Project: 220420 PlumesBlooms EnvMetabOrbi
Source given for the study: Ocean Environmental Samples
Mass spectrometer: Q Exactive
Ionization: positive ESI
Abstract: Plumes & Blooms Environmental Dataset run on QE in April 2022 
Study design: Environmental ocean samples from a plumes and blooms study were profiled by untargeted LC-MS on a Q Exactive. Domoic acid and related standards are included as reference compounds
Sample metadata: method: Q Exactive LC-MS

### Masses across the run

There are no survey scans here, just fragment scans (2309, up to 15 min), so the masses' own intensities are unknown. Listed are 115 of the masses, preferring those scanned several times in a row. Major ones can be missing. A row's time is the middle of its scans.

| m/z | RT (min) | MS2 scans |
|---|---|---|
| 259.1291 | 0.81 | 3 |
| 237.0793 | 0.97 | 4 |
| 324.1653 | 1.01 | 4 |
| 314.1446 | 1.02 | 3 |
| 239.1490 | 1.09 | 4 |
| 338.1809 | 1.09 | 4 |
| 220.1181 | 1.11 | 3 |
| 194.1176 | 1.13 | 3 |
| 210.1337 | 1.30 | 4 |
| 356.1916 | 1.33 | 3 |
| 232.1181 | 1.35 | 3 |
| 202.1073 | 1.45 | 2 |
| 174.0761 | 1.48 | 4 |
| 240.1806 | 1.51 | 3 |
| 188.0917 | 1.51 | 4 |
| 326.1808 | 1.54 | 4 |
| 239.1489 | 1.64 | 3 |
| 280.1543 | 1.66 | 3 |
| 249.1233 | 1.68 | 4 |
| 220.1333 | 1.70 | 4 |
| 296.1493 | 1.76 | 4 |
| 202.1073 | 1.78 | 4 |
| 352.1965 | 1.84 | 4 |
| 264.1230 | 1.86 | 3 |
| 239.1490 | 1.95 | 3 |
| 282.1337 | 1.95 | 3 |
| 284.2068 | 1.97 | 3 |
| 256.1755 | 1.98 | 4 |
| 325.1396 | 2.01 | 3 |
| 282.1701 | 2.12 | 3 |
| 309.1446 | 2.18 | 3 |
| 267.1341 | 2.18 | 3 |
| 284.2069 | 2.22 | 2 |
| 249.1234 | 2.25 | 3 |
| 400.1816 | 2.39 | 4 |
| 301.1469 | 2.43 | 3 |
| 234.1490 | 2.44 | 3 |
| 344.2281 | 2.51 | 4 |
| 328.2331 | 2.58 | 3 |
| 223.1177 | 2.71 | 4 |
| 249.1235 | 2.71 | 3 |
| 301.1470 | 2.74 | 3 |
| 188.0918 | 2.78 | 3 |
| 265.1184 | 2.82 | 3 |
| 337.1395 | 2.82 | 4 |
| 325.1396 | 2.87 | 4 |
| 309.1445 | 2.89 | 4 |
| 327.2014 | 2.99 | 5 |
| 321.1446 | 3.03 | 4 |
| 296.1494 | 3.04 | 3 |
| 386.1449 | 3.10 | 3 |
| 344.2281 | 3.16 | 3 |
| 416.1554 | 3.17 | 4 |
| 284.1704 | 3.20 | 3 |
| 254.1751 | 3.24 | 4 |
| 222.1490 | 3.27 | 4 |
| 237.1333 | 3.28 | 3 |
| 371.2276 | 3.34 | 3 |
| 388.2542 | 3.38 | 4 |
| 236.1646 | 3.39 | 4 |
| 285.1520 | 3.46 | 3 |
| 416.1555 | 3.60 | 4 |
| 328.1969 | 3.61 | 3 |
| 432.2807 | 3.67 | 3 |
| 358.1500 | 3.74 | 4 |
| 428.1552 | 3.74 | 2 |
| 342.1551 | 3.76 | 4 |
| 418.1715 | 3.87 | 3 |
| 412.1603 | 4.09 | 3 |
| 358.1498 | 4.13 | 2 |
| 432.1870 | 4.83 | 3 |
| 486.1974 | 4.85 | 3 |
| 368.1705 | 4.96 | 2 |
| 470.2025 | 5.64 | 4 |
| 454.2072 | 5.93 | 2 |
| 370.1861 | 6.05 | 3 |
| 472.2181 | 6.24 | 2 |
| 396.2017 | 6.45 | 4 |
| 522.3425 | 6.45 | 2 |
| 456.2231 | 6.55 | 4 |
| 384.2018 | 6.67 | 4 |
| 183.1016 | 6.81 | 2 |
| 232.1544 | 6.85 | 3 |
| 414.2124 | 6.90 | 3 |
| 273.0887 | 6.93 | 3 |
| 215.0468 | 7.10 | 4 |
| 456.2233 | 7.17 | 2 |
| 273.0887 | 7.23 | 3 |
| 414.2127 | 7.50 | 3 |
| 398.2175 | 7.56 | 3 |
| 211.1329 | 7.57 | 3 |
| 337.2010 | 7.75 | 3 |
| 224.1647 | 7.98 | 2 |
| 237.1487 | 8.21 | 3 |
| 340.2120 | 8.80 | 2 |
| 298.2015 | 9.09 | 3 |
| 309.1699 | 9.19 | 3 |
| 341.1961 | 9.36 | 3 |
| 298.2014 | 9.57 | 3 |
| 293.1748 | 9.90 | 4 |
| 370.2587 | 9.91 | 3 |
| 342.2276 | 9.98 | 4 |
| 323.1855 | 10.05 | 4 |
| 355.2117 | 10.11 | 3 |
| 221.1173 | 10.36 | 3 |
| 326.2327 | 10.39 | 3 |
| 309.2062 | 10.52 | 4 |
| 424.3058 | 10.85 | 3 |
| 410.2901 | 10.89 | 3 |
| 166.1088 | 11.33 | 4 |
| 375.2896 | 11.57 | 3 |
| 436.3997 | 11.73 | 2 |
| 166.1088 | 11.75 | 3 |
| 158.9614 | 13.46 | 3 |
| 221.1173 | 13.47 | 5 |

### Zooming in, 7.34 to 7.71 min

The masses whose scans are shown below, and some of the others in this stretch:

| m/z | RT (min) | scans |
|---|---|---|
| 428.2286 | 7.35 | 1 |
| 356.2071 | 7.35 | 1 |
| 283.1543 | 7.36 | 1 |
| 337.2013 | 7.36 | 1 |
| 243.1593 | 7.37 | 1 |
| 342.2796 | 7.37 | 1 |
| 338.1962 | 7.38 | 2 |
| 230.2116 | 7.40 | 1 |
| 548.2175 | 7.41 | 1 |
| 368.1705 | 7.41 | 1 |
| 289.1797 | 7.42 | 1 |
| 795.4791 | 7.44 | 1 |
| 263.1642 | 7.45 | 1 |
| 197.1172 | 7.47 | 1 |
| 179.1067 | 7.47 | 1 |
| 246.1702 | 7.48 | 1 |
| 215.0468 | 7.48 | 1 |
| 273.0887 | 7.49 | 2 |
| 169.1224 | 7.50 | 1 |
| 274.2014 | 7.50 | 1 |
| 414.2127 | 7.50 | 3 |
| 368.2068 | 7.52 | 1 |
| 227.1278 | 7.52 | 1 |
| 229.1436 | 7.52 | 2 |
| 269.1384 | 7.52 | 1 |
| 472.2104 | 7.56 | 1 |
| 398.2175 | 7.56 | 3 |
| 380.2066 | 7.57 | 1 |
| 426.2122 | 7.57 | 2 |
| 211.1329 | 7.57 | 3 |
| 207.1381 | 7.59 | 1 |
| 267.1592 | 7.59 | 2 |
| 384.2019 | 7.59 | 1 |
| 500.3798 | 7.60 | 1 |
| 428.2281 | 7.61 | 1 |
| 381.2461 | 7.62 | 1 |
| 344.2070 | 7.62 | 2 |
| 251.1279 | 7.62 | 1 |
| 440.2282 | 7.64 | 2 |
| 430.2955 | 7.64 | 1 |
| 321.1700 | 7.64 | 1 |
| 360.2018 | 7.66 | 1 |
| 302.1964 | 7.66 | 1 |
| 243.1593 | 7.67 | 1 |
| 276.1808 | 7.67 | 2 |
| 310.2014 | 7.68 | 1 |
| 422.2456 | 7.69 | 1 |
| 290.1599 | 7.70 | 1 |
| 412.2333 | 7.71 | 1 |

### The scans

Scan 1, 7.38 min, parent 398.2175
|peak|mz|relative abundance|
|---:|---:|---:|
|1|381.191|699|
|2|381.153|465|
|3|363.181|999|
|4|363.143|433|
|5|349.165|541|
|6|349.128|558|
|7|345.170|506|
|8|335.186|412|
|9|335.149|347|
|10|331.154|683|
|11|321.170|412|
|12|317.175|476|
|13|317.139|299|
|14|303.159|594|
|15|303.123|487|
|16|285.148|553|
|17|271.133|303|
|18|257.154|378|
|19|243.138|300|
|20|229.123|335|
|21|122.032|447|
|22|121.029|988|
C20H32NO7+; most likely C20H28O7 as [M+NH4]+. No structure assigned.
Fragment ions: 121.029: C7H5O2+; 257.154: C17H21O2+; 271.133: C17H19O3+; 285.148: C18H21O3+; 303.123: C17H19O5+; 303.159: C18H23O4+; 317.139: C18H21O5+; 317.175: C19H25O4+; 321.170: C18H25O5+ (loss of C2H7NO2); 331.154: C19H23O5+; 335.149: C18H23O6+; 335.186: C19H27O5+ (loss of CH5NO2); 345.170: C20H25O5+ (loss of 2 H2O + NH3); 349.165: C19H25O6+; 363.181: C20H27O6+ (loss of H2O + NH3); 381.191: C20H29O7+ (loss of NH3)

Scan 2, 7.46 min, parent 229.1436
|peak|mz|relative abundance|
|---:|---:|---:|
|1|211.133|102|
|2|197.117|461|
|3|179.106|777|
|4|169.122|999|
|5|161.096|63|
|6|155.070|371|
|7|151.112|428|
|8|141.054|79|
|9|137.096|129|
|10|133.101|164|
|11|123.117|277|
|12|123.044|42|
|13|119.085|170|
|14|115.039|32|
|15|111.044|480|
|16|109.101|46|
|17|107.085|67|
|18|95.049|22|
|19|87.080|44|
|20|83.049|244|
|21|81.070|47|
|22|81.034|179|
C12H21O4+; most likely C12H20O4 as [M+H]+. No structure assigned.
Fragment ions: 81.034: C5H5O+ (loss of C7H16O3); 81.070: C6H9+ (loss of C6H12O4); 83.049: C5H7O+ (loss of C7H14O3); 87.080: C5H11O+ (loss of C7H10O3); 107.085: C8H11+ (loss of C4H10O4); 109.101: C8H13+ (loss of C4H8O4); 111.044: C6H7O2+ (loss of C6H14O2); 119.085: C9H11+; 123.044: C7H7O2+; 123.117: C9H15+ (loss of C3H6O4); 133.101: C10H13+; 137.096: C9H13O+ (loss of C3H8O3); 141.054: C7H9O3+ (loss of C5H12O); 151.112: C10H15O+ (loss of C2H6O3); 155.070: C8H11O3+ (loss of C4H10O); 161.096: C11H13O+; 169.122: C10H17O2+ (loss of C2H4O2); 179.106: C11H15O2+; 197.117: C11H17O3+ (loss of CH4O); 211.133: C12H19O3+ (loss of H2O)

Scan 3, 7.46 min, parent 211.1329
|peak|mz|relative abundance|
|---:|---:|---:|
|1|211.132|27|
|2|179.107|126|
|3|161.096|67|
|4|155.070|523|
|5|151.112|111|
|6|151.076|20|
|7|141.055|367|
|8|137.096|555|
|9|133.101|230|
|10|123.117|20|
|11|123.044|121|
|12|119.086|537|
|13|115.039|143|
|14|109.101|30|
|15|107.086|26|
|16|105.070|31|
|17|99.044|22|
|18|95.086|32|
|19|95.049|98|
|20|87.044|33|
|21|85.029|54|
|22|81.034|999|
Ion formula C12H19O3+; adduct and structure open.
Fragment ions: 81.034: C5H5O+ (loss of C7H14O2); 85.029: C4H5O2+ (loss of C8H14O); 95.049: C6H7O+ (loss of C6H12O2); 115.039: C5H7O3+ (loss of C7H12); 119.086: C9H11+ (loss of C3H8O3); 123.044: C7H7O2+ (loss of C5H12O); 133.101: C10H13+ (loss of C2H6O3); 137.096: C9H13O+ (loss of C3H6O2); 141.055: C7H9O3+ (loss of C5H10); 151.112: C10H15O+ (loss of C2H4O2); 155.070: C8H11O3+ (loss of C4H8); 161.096: C11H13O+; 179.107: C11H15O2+ (loss of CH4O); 211.132: C12H19O3+ (precursor)

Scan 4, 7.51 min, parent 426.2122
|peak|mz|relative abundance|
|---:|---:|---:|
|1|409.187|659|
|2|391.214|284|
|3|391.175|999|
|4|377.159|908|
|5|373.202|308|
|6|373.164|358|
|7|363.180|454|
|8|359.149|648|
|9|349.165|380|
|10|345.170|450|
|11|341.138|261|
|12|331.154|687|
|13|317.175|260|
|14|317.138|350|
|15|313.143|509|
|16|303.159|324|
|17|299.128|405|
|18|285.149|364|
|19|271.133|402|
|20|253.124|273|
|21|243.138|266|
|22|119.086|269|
C21H32NO8+; most likely C21H28O8 as [M+NH4]+. No structure assigned.
Fragment ions: 119.086: C9H11+; 243.138: C16H19O2+ (loss of C5H13NO6); 285.149: C18H21O3+; 299.128: C18H19O4+; 303.159: C18H23O4+ (loss of C3H9NO4); 313.143: C19H21O4+; 317.138: C18H21O5+; 317.175: C19H25O4+ (loss of C2H7NO4); 331.154: C19H23O5+; 341.138: C20H21O5+; 345.170: C20H25O5+; 349.165: C19H25O6+ (loss of C2H7NO2); 359.149: C20H23O6+; 363.180: C20H27O6+ (loss of CH5NO2); 373.164: C21H25O6+ (loss of 2 H2O + NH3); 377.159: C20H25O7+; 391.175: C21H27O7+ (loss of H2O + NH3); 409.187: C21H29O8+ (loss of NH3)

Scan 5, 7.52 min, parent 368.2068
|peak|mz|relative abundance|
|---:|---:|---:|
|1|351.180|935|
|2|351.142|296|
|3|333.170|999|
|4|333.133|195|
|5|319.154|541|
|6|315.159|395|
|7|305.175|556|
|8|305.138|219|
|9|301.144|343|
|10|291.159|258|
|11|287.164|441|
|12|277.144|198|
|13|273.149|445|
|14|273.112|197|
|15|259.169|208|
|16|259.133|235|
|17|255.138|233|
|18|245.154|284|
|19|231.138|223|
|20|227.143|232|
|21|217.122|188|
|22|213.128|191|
C19H30NO6+; most likely C19H26O6 as [M+NH4]+. No structure assigned.
Fragment ions: 217.122: C14H17O2+ (loss of C5H13NO4); 227.143: C16H19O+; 231.138: C15H19O2+ (loss of C4H11NO4); 245.154: C16H21O2+ (loss of C3H9NO4); 255.138: C17H19O2+; 259.133: C16H19O3+; 259.169: C17H23O2+ (loss of C2H7NO4); 273.112: C16H17O4+; 273.149: C17H21O3+; 277.144: C16H21O4+ (loss of C3H9NO2); 287.164: C18H23O3+; 291.159: C17H23O4+ (loss of C2H7NO2); 301.144: C18H21O4+; 305.138: C17H21O5+; 305.175: C18H25O4+ (loss of CH5NO2); 315.159: C19H23O4+ (loss of 2 H2O + NH3); 319.154: C18H23O5+; 333.170: C19H25O5+ (loss of H2O + NH3); 351.180: C19H27O6+ (loss of NH3)

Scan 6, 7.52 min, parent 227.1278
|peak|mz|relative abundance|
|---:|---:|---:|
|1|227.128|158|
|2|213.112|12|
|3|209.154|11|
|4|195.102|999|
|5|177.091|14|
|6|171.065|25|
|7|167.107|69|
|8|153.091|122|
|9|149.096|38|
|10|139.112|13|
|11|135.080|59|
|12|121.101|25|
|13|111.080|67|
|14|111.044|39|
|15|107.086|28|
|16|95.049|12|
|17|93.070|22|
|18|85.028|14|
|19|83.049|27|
Level 3: related to the [M+H]+ ion of Methyl jasmonate, CCC=CCC1C(=O)CCC1CC(=O)OC, with +O -CH2 (+1.9793 Da). Ion C12H19O4+, neutral C12H18O4. The formula is firmer than the structure.
Fragment ions: 83.049: C5H7O+ (loss of C7H12O3); 85.028: C4H5O2+ (loss of C8H14O2); 93.070: C7H9+ (loss of C5H10O4); 95.049: C6H7O+ (loss of C6H12O3); 107.086: C8H11+ (loss of C4H8O4); 111.044: C6H7O2+ (loss of C6H12O2); 111.080: C7H11O+ (loss of C5H8O3); 121.101: C9H13+ (loss of C3H6O4); 135.080: C9H11O+ (loss of C3H8O3); 149.096: C10H13O+ (loss of C2H6O3); 153.091: C9H13O2+ (loss of C3H6O2); 167.107: C10H15O2+ (loss of C2H4O2); 171.065: C8H11O4+ (loss of C4H8); 177.091: C11H13O2+; 195.102: C11H15O3+ (loss of CH4O); 227.128: C12H19O4+ (precursor)

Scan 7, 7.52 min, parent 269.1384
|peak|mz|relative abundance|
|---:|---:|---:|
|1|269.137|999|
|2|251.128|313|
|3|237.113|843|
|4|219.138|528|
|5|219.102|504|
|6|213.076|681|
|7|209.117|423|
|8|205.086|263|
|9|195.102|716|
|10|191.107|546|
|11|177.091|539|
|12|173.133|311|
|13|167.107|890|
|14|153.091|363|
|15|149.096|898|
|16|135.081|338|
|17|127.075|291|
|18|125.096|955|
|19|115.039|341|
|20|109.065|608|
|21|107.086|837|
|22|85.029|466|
Ion formula C14H21O5+; adduct and structure open.
Fragment ions: 85.029: C4H5O2+ (loss of C10H16O3); 107.086: C8H11+ (loss of C6H10O5); 109.065: C7H9O+ (loss of C7H12O4); 115.039: C5H7O3+ (loss of C9H14O2); 125.096: C8H13O+ (loss of C6H8O4); 127.075: C7H11O2+ (loss of C7H10O3); 135.081: C9H11O+ (loss of C5H10O4); 149.096: C10H13O+ (loss of C4H8O4); 153.091: C9H13O2+ (loss of C5H8O3); 167.107: C10H15O2+ (loss of C4H6O3); 173.133: C13H17+ (loss of CH4O5); 177.091: C11H13O2+ (loss of C3H8O3); 191.107: C12H15O2+ (loss of C2H6O3); 195.102: C11H15O3+ (loss of C3H6O2); 205.086: C12H13O3+; 209.117: C12H17O3+ (loss of C2H4O2); 213.076: C10H13O5+ (loss of C4H8); 219.102: C13H15O3+; 237.113: C13H17O4+ (loss of CH4O); 251.128: C14H19O4+ (loss of H2O); 269.137: C14H21O5+ (precursor)

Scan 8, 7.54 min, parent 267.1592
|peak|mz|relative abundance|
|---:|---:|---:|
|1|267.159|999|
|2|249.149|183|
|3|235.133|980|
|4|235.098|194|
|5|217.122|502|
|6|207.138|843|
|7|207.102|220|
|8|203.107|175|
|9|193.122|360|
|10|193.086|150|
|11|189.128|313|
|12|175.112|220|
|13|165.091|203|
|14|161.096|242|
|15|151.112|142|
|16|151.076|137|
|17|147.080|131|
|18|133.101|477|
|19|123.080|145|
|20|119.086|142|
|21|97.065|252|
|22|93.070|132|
Ion formula C15H23O4+; adduct and structure open.
Fragment ions: 93.070: C7H9+ (loss of C8H14O4); 97.065: C6H9O+ (loss of C9H14O3); 119.086: C9H11+ (loss of C6H12O4); 123.080: C8H11O+ (loss of C7H12O3); 133.101: C10H13+ (loss of C5H10O4); 147.080: C10H11O+ (loss of C5H12O3); 151.076: C9H11O2+ (loss of C6H12O2); 151.112: C10H15O+ (loss of C5H8O3); 161.096: C11H13O+ (loss of C4H10O3); 165.091: C10H13O2+ (loss of C5H10O2); 175.112: C12H15O+ (loss of C3H8O3); 189.128: C13H17O+ (loss of C2H6O3); 193.086: C11H13O3+ (loss of C4H10O); 193.122: C12H17O2+ (loss of C3H6O2); 203.107: C13H15O2+; 207.102: C12H15O3+ (loss of C3H8O); 207.138: C13H19O2+ (loss of C2H4O2); 217.122: C14H17O2+; 235.133: C14H19O3+ (loss of CH4O); 249.149: C15H21O3+ (loss of H2O); 267.159: C15H23O4+ (precursor)

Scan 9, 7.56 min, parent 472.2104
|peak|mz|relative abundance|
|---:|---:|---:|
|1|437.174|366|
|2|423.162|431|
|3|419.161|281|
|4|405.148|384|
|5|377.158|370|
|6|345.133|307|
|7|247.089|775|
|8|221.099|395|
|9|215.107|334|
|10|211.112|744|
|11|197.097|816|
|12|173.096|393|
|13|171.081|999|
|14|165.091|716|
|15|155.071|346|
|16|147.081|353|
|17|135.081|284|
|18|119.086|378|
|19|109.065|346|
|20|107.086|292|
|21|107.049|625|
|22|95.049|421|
Ion formula C23H35ClNO7+; adduct and structure open.
Fragment ions: 95.049: C6H7O+; 107.049: C7H7O+; 107.086: C8H11+; 109.065: C7H9O+; 119.086: C9H11+; 135.081: C9H11O+; 147.081: C10H11O+; 155.071: C8H11O3+; 165.091: C10H13O2+; 171.081: C12H11O+; 173.096: C12H13O+; 197.097: C14H13O+; 211.112: C15H15O+; 215.107: C14H15O2+; 247.089: C15H16ClO+; 345.133: C16H24ClNO5+•; 437.174: C23H30ClO6+ (loss of H2O + NH3)

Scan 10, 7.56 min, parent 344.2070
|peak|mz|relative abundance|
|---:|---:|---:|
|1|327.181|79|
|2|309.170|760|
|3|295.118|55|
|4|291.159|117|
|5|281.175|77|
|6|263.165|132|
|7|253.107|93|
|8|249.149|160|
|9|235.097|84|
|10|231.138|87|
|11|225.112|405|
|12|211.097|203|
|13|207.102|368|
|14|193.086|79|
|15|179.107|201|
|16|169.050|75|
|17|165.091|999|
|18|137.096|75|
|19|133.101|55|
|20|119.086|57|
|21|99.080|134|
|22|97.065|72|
C17H30NO6+; most likely C17H26O6 as [M+NH4]+. No structure assigned.
Fragment ions: 97.065: C6H9O+; 99.080: C6H11O+; 119.086: C9H11+; 133.101: C10H13+; 137.096: C9H13O+; 165.091: C10H13O2+ (loss of C7H17NO4); 169.050: C8H9O4+ (loss of C9H21NO2); 179.107: C11H15O2+ (loss of C6H15NO4); 211.097: C11H15O4+ (loss of C6H15NO2); 225.112: C12H17O4+ (loss of C5H13NO2); 231.138: C15H19O2+; 249.149: C15H21O3+; 263.165: C16H23O3+; 281.175: C16H25O4+ (loss of CH5NO2); 291.159: C17H23O4+ (loss of 2 H2O + NH3); 309.170: C17H25O5+ (loss of H2O + NH3); 327.181: C17H27O6+ (loss of NH3)

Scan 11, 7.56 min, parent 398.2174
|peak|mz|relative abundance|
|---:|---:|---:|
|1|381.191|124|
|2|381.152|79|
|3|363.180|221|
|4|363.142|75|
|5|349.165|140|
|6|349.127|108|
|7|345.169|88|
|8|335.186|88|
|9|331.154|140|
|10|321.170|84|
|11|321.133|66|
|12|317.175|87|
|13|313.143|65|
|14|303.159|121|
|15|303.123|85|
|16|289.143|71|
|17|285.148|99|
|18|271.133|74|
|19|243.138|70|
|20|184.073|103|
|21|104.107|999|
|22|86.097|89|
Ion formula C20H32NO7+; adduct and structure open.
Fragment ions: 271.133: C17H19O3+; 285.148: C18H21O3+; 289.143: C17H21O4+; 303.123: C17H19O5+; 303.159: C18H23O4+; 313.143: C19H21O4+; 317.175: C19H25O4+; 321.133: C17H21O6+; 321.170: C18H25O5+ (loss of C2H7NO2); 331.154: C19H23O5+; 335.186: C19H27O5+ (loss of CH5NO2); 345.169: C20H25O5+ (loss of 2 H2O + NH3); 349.165: C19H25O6+; 363.180: C20H27O6+ (loss of H2O + NH3); 381.191: C20H29O7+ (loss of NH3)

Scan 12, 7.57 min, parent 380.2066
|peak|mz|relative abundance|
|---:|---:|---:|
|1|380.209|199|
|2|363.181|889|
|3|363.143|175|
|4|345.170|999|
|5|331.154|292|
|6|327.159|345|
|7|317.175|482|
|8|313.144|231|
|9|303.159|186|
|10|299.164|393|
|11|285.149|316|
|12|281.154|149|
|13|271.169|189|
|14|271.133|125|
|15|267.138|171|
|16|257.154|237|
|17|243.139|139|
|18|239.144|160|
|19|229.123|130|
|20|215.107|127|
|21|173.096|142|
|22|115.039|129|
C20H30NO6+; most likely C20H26O6 as [M+NH4]+. No structure assigned.
Fragment ions: 115.039: C5H7O3+; 173.096: C12H13O+; 215.107: C14H15O2+ (loss of C6H15NO4); 229.123: C15H17O2+ (loss of C5H13NO4); 239.144: C17H19O+; 243.139: C16H19O2+ (loss of C4H11NO4); 257.154: C17H21O2+ (loss of C3H9NO4); 267.138: C18H19O2+; 271.133: C17H19O3+; 271.169: C18H23O2+ (loss of C2H7NO4); 281.154: C19H21O2+; 285.149: C18H21O3+; 299.164: C19H23O3+; 303.159: C18H23O4+ (loss of C2H7NO2); 313.144: C19H21O4+; 317.175: C19H25O4+ (loss of CH5NO2); 327.159: C20H23O4+ (loss of 2 H2O + NH3); 331.154: C19H23O5+; 345.170: C20H25O5+ (loss of H2O + NH3); 363.181: C20H27O6+ (loss of NH3); 380.209: C20H30NO6+ (precursor)

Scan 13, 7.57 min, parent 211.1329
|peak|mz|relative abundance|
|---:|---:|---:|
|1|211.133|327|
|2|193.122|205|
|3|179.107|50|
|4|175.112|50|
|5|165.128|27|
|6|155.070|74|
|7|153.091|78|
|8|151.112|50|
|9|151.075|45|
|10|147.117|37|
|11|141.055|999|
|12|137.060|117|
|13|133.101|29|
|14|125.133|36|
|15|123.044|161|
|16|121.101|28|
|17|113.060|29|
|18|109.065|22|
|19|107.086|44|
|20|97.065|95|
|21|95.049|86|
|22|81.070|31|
Ion formula C12H19O3+; adduct and structure open.
Fragment ions: 95.049: C6H7O+ (loss of C6H12O2); 97.065: C6H9O+ (loss of C6H10O2); 107.086: C8H11+ (loss of C4H8O3); 123.044: C7H7O2+ (loss of C5H12O); 137.060: C8H9O2+ (loss of C4H10O); 141.055: C7H9O3+ (loss of C5H10); 151.075: C9H11O2+ (loss of C3H8O); 151.112: C10H15O+ (loss of C2H4O2); 153.091: C9H13O2+ (loss of C3H6O); 155.070: C8H11O3+ (loss of C4H8); 175.112: C12H15O+ (loss of 2 H2O); 179.107: C11H15O2+ (loss of CH4O); 193.122: C12H17O2+ (loss of H2O); 211.133: C12H19O3+ (precursor)

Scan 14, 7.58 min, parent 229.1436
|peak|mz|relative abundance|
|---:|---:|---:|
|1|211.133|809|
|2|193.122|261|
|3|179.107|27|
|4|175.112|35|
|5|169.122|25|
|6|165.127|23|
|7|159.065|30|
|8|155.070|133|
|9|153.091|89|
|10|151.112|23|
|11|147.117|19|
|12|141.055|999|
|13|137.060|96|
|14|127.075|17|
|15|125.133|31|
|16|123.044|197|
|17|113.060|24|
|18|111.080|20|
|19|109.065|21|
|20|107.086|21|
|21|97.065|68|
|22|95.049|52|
C12H21O4+; most likely C12H20O4 as [M+H]+. No structure assigned.
Fragment ions: 95.049: C6H7O+ (loss of C6H14O3); 97.065: C6H9O+ (loss of C6H12O3); 123.044: C7H7O2+; 141.055: C7H9O3+ (loss of C5H12O); 153.091: C9H13O2+ (loss of C3H8O2); 155.070: C8H11O3+ (loss of C4H10O); 193.122: C12H17O2+ (loss of 2 H2O); 211.133: C12H19O3+ (loss of H2O)

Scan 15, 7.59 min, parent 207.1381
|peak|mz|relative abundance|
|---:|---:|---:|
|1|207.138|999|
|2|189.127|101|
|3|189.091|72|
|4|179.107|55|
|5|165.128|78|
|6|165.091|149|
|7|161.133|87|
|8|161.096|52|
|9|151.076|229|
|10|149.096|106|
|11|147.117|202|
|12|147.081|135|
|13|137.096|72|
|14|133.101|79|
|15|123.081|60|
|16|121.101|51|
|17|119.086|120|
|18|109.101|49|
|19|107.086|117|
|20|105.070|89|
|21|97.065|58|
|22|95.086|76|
Ion formula C13H19O2+; adduct and structure open.
Fragment ions: 95.086: C7H11+ (loss of C6H8O2); 97.065: C6H9O+ (loss of C7H10O); 105.070: C8H9+ (loss of C5H10O2); 107.086: C8H11+ (loss of C5H8O2); 109.101: C8H13+ (loss of C5H6O2); 119.086: C9H11+ (loss of C4H8O2); 121.101: C9H13+ (loss of C4H6O2); 123.081: C8H11O+ (loss of C5H8O); 133.101: C10H13+ (loss of C3H6O2); 137.096: C9H13O+ (loss of C4H6O); 147.081: C10H11O+ (loss of C3H8O); 147.117: C11H15+ (loss of C2H4O2); 149.096: C10H13O+ (loss of C3H6O); 151.076: C9H11O2+ (loss of C4H8); 161.096: C11H13O+ (loss of C2H6O); 161.133: C12H17+ (loss of CH2O2); 165.091: C10H13O2+ (loss of C3H6); 165.128: C11H17O+ (loss of C2H2O); 179.107: C11H15O2+ (loss of C2H4); 189.127: C13H17O+ (loss of H2O); 207.138: C13H19O2+ (precursor)

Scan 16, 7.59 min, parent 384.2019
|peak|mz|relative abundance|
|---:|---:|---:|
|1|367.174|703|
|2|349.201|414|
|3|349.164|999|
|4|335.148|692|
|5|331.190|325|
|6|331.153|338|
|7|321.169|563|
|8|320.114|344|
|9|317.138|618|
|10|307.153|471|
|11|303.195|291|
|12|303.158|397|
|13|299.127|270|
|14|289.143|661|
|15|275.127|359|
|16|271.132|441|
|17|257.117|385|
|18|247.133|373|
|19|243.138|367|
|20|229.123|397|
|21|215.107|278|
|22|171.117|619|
C19H30NO7+; most likely C19H26O7 as [M+NH4]+. No structure assigned.
Fragment ions: 171.117: C13H15+; 243.138: C16H19O2+; 247.133: C15H19O3+ (loss of C4H11NO4); 257.117: C16H17O3+; 271.132: C17H19O3+; 275.127: C16H19O4+; 289.143: C17H21O4+; 299.127: C18H19O4+; 303.158: C18H23O4+; 307.153: C17H23O5+ (loss of C2H7NO2); 317.138: C18H21O5+; 321.169: C18H25O5+ (loss of CH5NO2); 335.148: C18H23O6+

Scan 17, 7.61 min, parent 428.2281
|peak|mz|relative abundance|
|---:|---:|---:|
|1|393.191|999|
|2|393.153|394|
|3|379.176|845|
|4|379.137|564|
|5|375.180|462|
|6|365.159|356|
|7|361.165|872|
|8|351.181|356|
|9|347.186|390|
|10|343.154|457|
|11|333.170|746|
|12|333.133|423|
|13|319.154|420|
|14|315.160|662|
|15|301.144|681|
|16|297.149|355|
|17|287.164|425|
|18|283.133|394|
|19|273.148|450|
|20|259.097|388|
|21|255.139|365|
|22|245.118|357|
C21H34NO8+; most likely C21H30O8 as [M+NH4]+. No structure assigned.
Fragment ions: 283.133: C18H19O3+; 287.164: C18H23O3+; 297.149: C19H21O3+; 301.144: C18H21O4+; 315.160: C19H23O4+; 319.154: C18H23O5+; 333.133: C18H21O6+; 333.170: C19H25O5+; 343.154: C20H23O5+; 347.186: C20H27O5+; 351.181: C19H27O6+ (loss of C2H7NO2); 361.165: C20H25O6+; 365.159: C19H25O7+; 375.180: C21H27O6+ (loss of 2 H2O + NH3); 379.176: C20H27O7+; 393.191: C21H29O7+ (loss of H2O + NH3)

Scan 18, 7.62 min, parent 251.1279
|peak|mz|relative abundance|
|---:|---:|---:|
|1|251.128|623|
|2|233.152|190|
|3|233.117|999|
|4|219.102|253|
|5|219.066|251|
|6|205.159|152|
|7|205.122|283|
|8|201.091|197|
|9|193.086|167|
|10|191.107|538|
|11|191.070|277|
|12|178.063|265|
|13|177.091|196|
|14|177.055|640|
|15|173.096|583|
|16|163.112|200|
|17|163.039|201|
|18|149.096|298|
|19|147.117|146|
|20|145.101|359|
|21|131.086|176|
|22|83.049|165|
C14H19O4+; most likely C14H18O4 as [M+H]+. No structure assigned.
Fragment ions: 83.049: C5H7O+ (loss of C9H12O3); 131.086: C10H11+ (loss of C4H8O4); 145.101: C11H13+ (loss of C3H6O4); 147.117: C11H15+ (loss of C3H4O4); 149.096: C10H13O+ (loss of C4H6O3); 163.039: C9H7O3+ (loss of C5H12O); 163.112: C11H15O+ (loss of C3H4O3); 173.096: C12H13O+ (loss of C2H6O3); 177.055: C10H9O3+ (loss of C4H10O); 177.091: C11H13O2+ (loss of C3H6O2); 178.063: C10H10O3+•; 191.070: C11H11O3+ (loss of C3H8O); 191.107: C12H15O2+ (loss of C2H4O2); 193.086: C11H13O3+ (loss of C3H6O); 201.091: C13H13O2+; 205.122: C13H17O2+ (loss of CH2O2); 219.102: C13H15O3+ (loss of CH4O); 233.117: C14H17O3+ (loss of H2O); 251.128: C14H19O4+ (precursor)

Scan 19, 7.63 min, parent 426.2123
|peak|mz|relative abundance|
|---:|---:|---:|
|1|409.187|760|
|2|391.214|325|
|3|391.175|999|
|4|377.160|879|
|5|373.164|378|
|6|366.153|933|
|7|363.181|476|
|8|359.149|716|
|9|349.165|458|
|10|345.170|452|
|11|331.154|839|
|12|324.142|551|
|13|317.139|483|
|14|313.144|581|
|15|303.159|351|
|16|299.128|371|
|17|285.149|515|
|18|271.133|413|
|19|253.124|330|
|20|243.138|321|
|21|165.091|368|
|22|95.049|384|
Ion formula C21H32NO8+; adduct and structure open.
Fragment ions: 95.049: C6H7O+; 165.091: C10H13O2+; 243.138: C16H19O2+ (loss of C5H13NO6); 285.149: C18H21O3+; 299.128: C18H19O4+; 303.159: C18H23O4+ (loss of C3H9NO4); 313.144: C19H21O4+; 317.139: C18H21O5+; 331.154: C19H23O5+; 345.170: C20H25O5+; 349.165: C19H25O6+ (loss of C2H7NO2); 359.149: C20H23O6+; 363.181: C20H27O6+ (loss of CH5NO2); 373.164: C21H25O6+ (loss of 2 H2O + NH3); 377.160: C20H25O7+; 391.175: C21H27O7+ (loss of H2O + NH3)

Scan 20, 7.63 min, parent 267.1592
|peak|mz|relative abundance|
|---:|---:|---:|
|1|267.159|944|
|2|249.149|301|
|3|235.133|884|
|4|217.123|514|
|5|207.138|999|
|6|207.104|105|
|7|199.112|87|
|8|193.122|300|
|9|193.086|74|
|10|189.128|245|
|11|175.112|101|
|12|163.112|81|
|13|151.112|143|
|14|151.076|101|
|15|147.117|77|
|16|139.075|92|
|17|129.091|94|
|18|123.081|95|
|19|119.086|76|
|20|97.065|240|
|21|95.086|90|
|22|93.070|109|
Ion formula C15H23O4+; adduct and structure open.
Fragment ions: 93.070: C7H9+ (loss of C8H14O4); 95.086: C7H11+ (loss of C8H12O4); 97.065: C6H9O+ (loss of C9H14O3); 119.086: C9H11+ (loss of C6H12O4); 123.081: C8H11O+ (loss of C7H12O3); 129.091: C7H13O2+ (loss of C8H10O2); 139.075: C8H11O2+ (loss of C7H12O2); 147.117: C11H15+ (loss of C4H8O4); 151.076: C9H11O2+ (loss of C6H12O2); 151.112: C10H15O+ (loss of C5H8O3); 163.112: C11H15O+ (loss of C4H8O3); 175.112: C12H15O+ (loss of C3H8O3); 189.128: C13H17O+ (loss of C2H6O3); 193.086: C11H13O3+ (loss of C4H10O); 193.122: C12H17O2+ (loss of C3H6O2); 199.112: C14H15O+; 207.138: C13H19O2+ (loss of C2H4O2); 217.123: C14H17O2+; 235.133: C14H19O3+ (loss of CH4O); 249.149: C15H21O3+ (loss of H2O); 267.159: C15H23O4+ (precursor)

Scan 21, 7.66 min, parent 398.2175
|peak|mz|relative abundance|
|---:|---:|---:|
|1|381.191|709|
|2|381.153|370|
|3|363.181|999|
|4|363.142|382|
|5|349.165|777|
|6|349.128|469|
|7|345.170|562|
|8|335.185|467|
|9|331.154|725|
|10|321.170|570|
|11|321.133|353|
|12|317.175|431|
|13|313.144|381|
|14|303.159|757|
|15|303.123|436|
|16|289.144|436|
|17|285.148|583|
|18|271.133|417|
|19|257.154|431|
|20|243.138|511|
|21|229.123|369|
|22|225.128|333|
C20H32NO7+; most likely C20H28O7 as [M+NH4]+. No structure assigned.
Fragment ions: 257.154: C17H21O2+; 271.133: C17H19O3+; 285.148: C18H21O3+; 289.144: C17H21O4+; 303.123: C17H19O5+; 303.159: C18H23O4+; 313.144: C19H21O4+; 317.175: C19H25O4+; 321.133: C17H21O6+; 321.170: C18H25O5+ (loss of C2H7NO2); 331.154: C19H23O5+; 335.185: C19H27O5+ (loss of CH5NO2); 345.170: C20H25O5+ (loss of 2 H2O + NH3); 349.165: C19H25O6+; 363.181: C20H27O6+ (loss of H2O + NH3); 381.191: C20H29O7+ (loss of NH3)

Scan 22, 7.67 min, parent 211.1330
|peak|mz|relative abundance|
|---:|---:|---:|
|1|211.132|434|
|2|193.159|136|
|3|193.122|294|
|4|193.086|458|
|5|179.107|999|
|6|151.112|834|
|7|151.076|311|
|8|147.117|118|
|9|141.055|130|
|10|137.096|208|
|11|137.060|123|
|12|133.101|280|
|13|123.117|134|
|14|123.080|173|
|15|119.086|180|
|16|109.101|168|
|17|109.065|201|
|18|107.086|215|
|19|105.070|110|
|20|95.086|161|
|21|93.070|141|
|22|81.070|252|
Ion formula C12H19O3+; adduct and structure open.
Fragment ions: 81.070: C6H9+ (loss of C6H10O3); 93.070: C7H9+ (loss of C5H10O3); 95.086: C7H11+ (loss of C5H8O3); 105.070: C8H9+ (loss of C4H10O3); 107.086: C8H11+ (loss of C4H8O3); 109.065: C7H9O+ (loss of C5H10O2); 109.101: C8H13+ (loss of C4H6O3); 119.086: C9H11+ (loss of C3H8O3); 123.080: C8H11O+ (loss of C4H8O2); 123.117: C9H15+ (loss of C3H4O3); 133.101: C10H13+ (loss of C2H6O3); 137.060: C8H9O2+ (loss of C4H10O); 137.096: C9H13O+ (loss of C3H6O2); 141.055: C7H9O3+ (loss of C5H10); 147.117: C11H15+ (loss of CH2O2 + H2O); 151.076: C9H11O2+ (loss of C3H8O); 151.112: C10H15O+ (loss of C2H4O2); 179.107: C11H15O2+ (loss of CH4O); 193.122: C12H17O2+ (loss of H2O); 211.132: C12H19O3+ (precursor)

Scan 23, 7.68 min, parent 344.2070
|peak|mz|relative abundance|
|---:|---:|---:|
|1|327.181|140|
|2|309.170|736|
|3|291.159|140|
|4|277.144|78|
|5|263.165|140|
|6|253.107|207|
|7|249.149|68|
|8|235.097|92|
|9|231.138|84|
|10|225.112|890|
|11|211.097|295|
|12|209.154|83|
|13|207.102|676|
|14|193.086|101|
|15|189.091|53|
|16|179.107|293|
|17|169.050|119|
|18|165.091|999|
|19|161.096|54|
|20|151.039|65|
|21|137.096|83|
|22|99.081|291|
C17H30NO6+; most likely C17H26O6 as [M+NH4]+. No structure assigned.
Fragment ions: 99.081: C6H11O+; 137.096: C9H13O+; 151.039: C8H7O3+; 161.096: C11H13O+; 165.091: C10H13O2+ (loss of C7H17NO4); 169.050: C8H9O4+ (loss of C9H21NO2); 179.107: C11H15O2+ (loss of C6H15NO4); 189.091: C12H13O2+; 209.154: C13H21O2+ (loss of C4H9NO4); 211.097: C11H15O4+ (loss of C6H15NO2); 225.112: C12H17O4+ (loss of C5H13NO2); 231.138: C15H19O2+; 249.149: C15H21O3+; 263.165: C16H23O3+; 277.144: C16H21O4+; 291.159: C17H23O4+ (loss of 2 H2O + NH3); 309.170: C17H25O5+ (loss of H2O + NH3); 327.181: C17H27O6+ (loss of NH3)

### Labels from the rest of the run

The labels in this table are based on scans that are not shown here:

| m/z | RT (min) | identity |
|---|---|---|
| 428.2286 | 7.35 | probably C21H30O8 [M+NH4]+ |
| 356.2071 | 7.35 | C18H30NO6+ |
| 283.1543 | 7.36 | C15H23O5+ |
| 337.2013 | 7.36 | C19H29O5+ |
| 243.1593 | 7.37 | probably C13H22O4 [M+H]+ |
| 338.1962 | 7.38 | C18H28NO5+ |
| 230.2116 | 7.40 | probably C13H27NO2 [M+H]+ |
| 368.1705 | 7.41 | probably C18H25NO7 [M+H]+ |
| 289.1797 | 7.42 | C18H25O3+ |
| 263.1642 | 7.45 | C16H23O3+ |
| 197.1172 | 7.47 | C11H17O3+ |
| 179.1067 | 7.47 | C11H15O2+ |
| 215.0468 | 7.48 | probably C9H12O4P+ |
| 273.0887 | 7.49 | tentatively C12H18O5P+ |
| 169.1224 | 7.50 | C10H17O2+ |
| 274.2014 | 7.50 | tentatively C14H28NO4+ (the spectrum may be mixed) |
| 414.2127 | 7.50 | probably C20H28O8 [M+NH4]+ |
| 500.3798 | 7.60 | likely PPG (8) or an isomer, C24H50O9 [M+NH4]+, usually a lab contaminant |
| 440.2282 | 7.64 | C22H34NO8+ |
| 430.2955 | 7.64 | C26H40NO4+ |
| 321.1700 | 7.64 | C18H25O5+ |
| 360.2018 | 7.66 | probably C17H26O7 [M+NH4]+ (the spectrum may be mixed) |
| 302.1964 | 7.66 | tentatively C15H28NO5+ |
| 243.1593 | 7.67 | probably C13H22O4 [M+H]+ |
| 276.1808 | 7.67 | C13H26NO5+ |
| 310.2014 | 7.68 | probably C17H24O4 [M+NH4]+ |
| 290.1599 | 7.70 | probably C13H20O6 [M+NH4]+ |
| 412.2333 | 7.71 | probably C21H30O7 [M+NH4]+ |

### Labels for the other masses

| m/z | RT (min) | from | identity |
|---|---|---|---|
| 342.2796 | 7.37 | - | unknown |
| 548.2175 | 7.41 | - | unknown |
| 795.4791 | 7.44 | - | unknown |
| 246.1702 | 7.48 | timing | probably [M+NH4]+ of the molecule that gives 229.1436 (C12H20O4) |
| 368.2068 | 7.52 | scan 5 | probably C19H26O6 [M+NH4]+ |
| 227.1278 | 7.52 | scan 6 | probably C12H18O4 [M+H]+ |
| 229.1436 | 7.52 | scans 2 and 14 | probably C12H20O4 [M+H]+ |
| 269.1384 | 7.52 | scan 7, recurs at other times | C14H21O5+ (perhaps background, or a peak's tail) |
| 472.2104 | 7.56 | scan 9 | C23H35ClNO7+ |
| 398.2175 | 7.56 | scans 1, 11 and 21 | probably C20H28O7 [M+NH4]+ |
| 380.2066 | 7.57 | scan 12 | probably C20H26O6 [M+NH4]+ |
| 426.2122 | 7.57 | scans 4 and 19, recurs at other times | probably C21H28O8 [M+NH4]+ (perhaps background, or a peak's tail) |
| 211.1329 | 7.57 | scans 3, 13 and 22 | C12H19O3+ |
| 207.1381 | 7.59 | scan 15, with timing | probably [M+H-2H2O]+ of the molecule that gives 243.1593 (C13H22O4) |
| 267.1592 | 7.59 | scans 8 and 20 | C15H23O4+ |
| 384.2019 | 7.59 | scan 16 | probably C19H26O7 [M+NH4]+ |
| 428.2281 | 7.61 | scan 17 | probably C21H30O8 [M+NH4]+ |
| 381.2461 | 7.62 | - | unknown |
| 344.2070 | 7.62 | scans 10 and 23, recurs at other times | probably C17H26O6 [M+NH4]+ (perhaps background, or a peak's tail) |
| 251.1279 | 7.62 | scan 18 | probably C14H18O4 [M+H]+ |
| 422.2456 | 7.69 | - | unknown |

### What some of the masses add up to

- At 7.52 min, 2 masses probably come from one molecule, C12H20O4: 229.1436 [M+H]+ and 246.1702 [M+NH4]+.
- At 7.67 min, 2 masses probably come from one molecule, C13H22O4: 243.1593 [M+H]+ and 207.1381 [M+H-2H2O]+.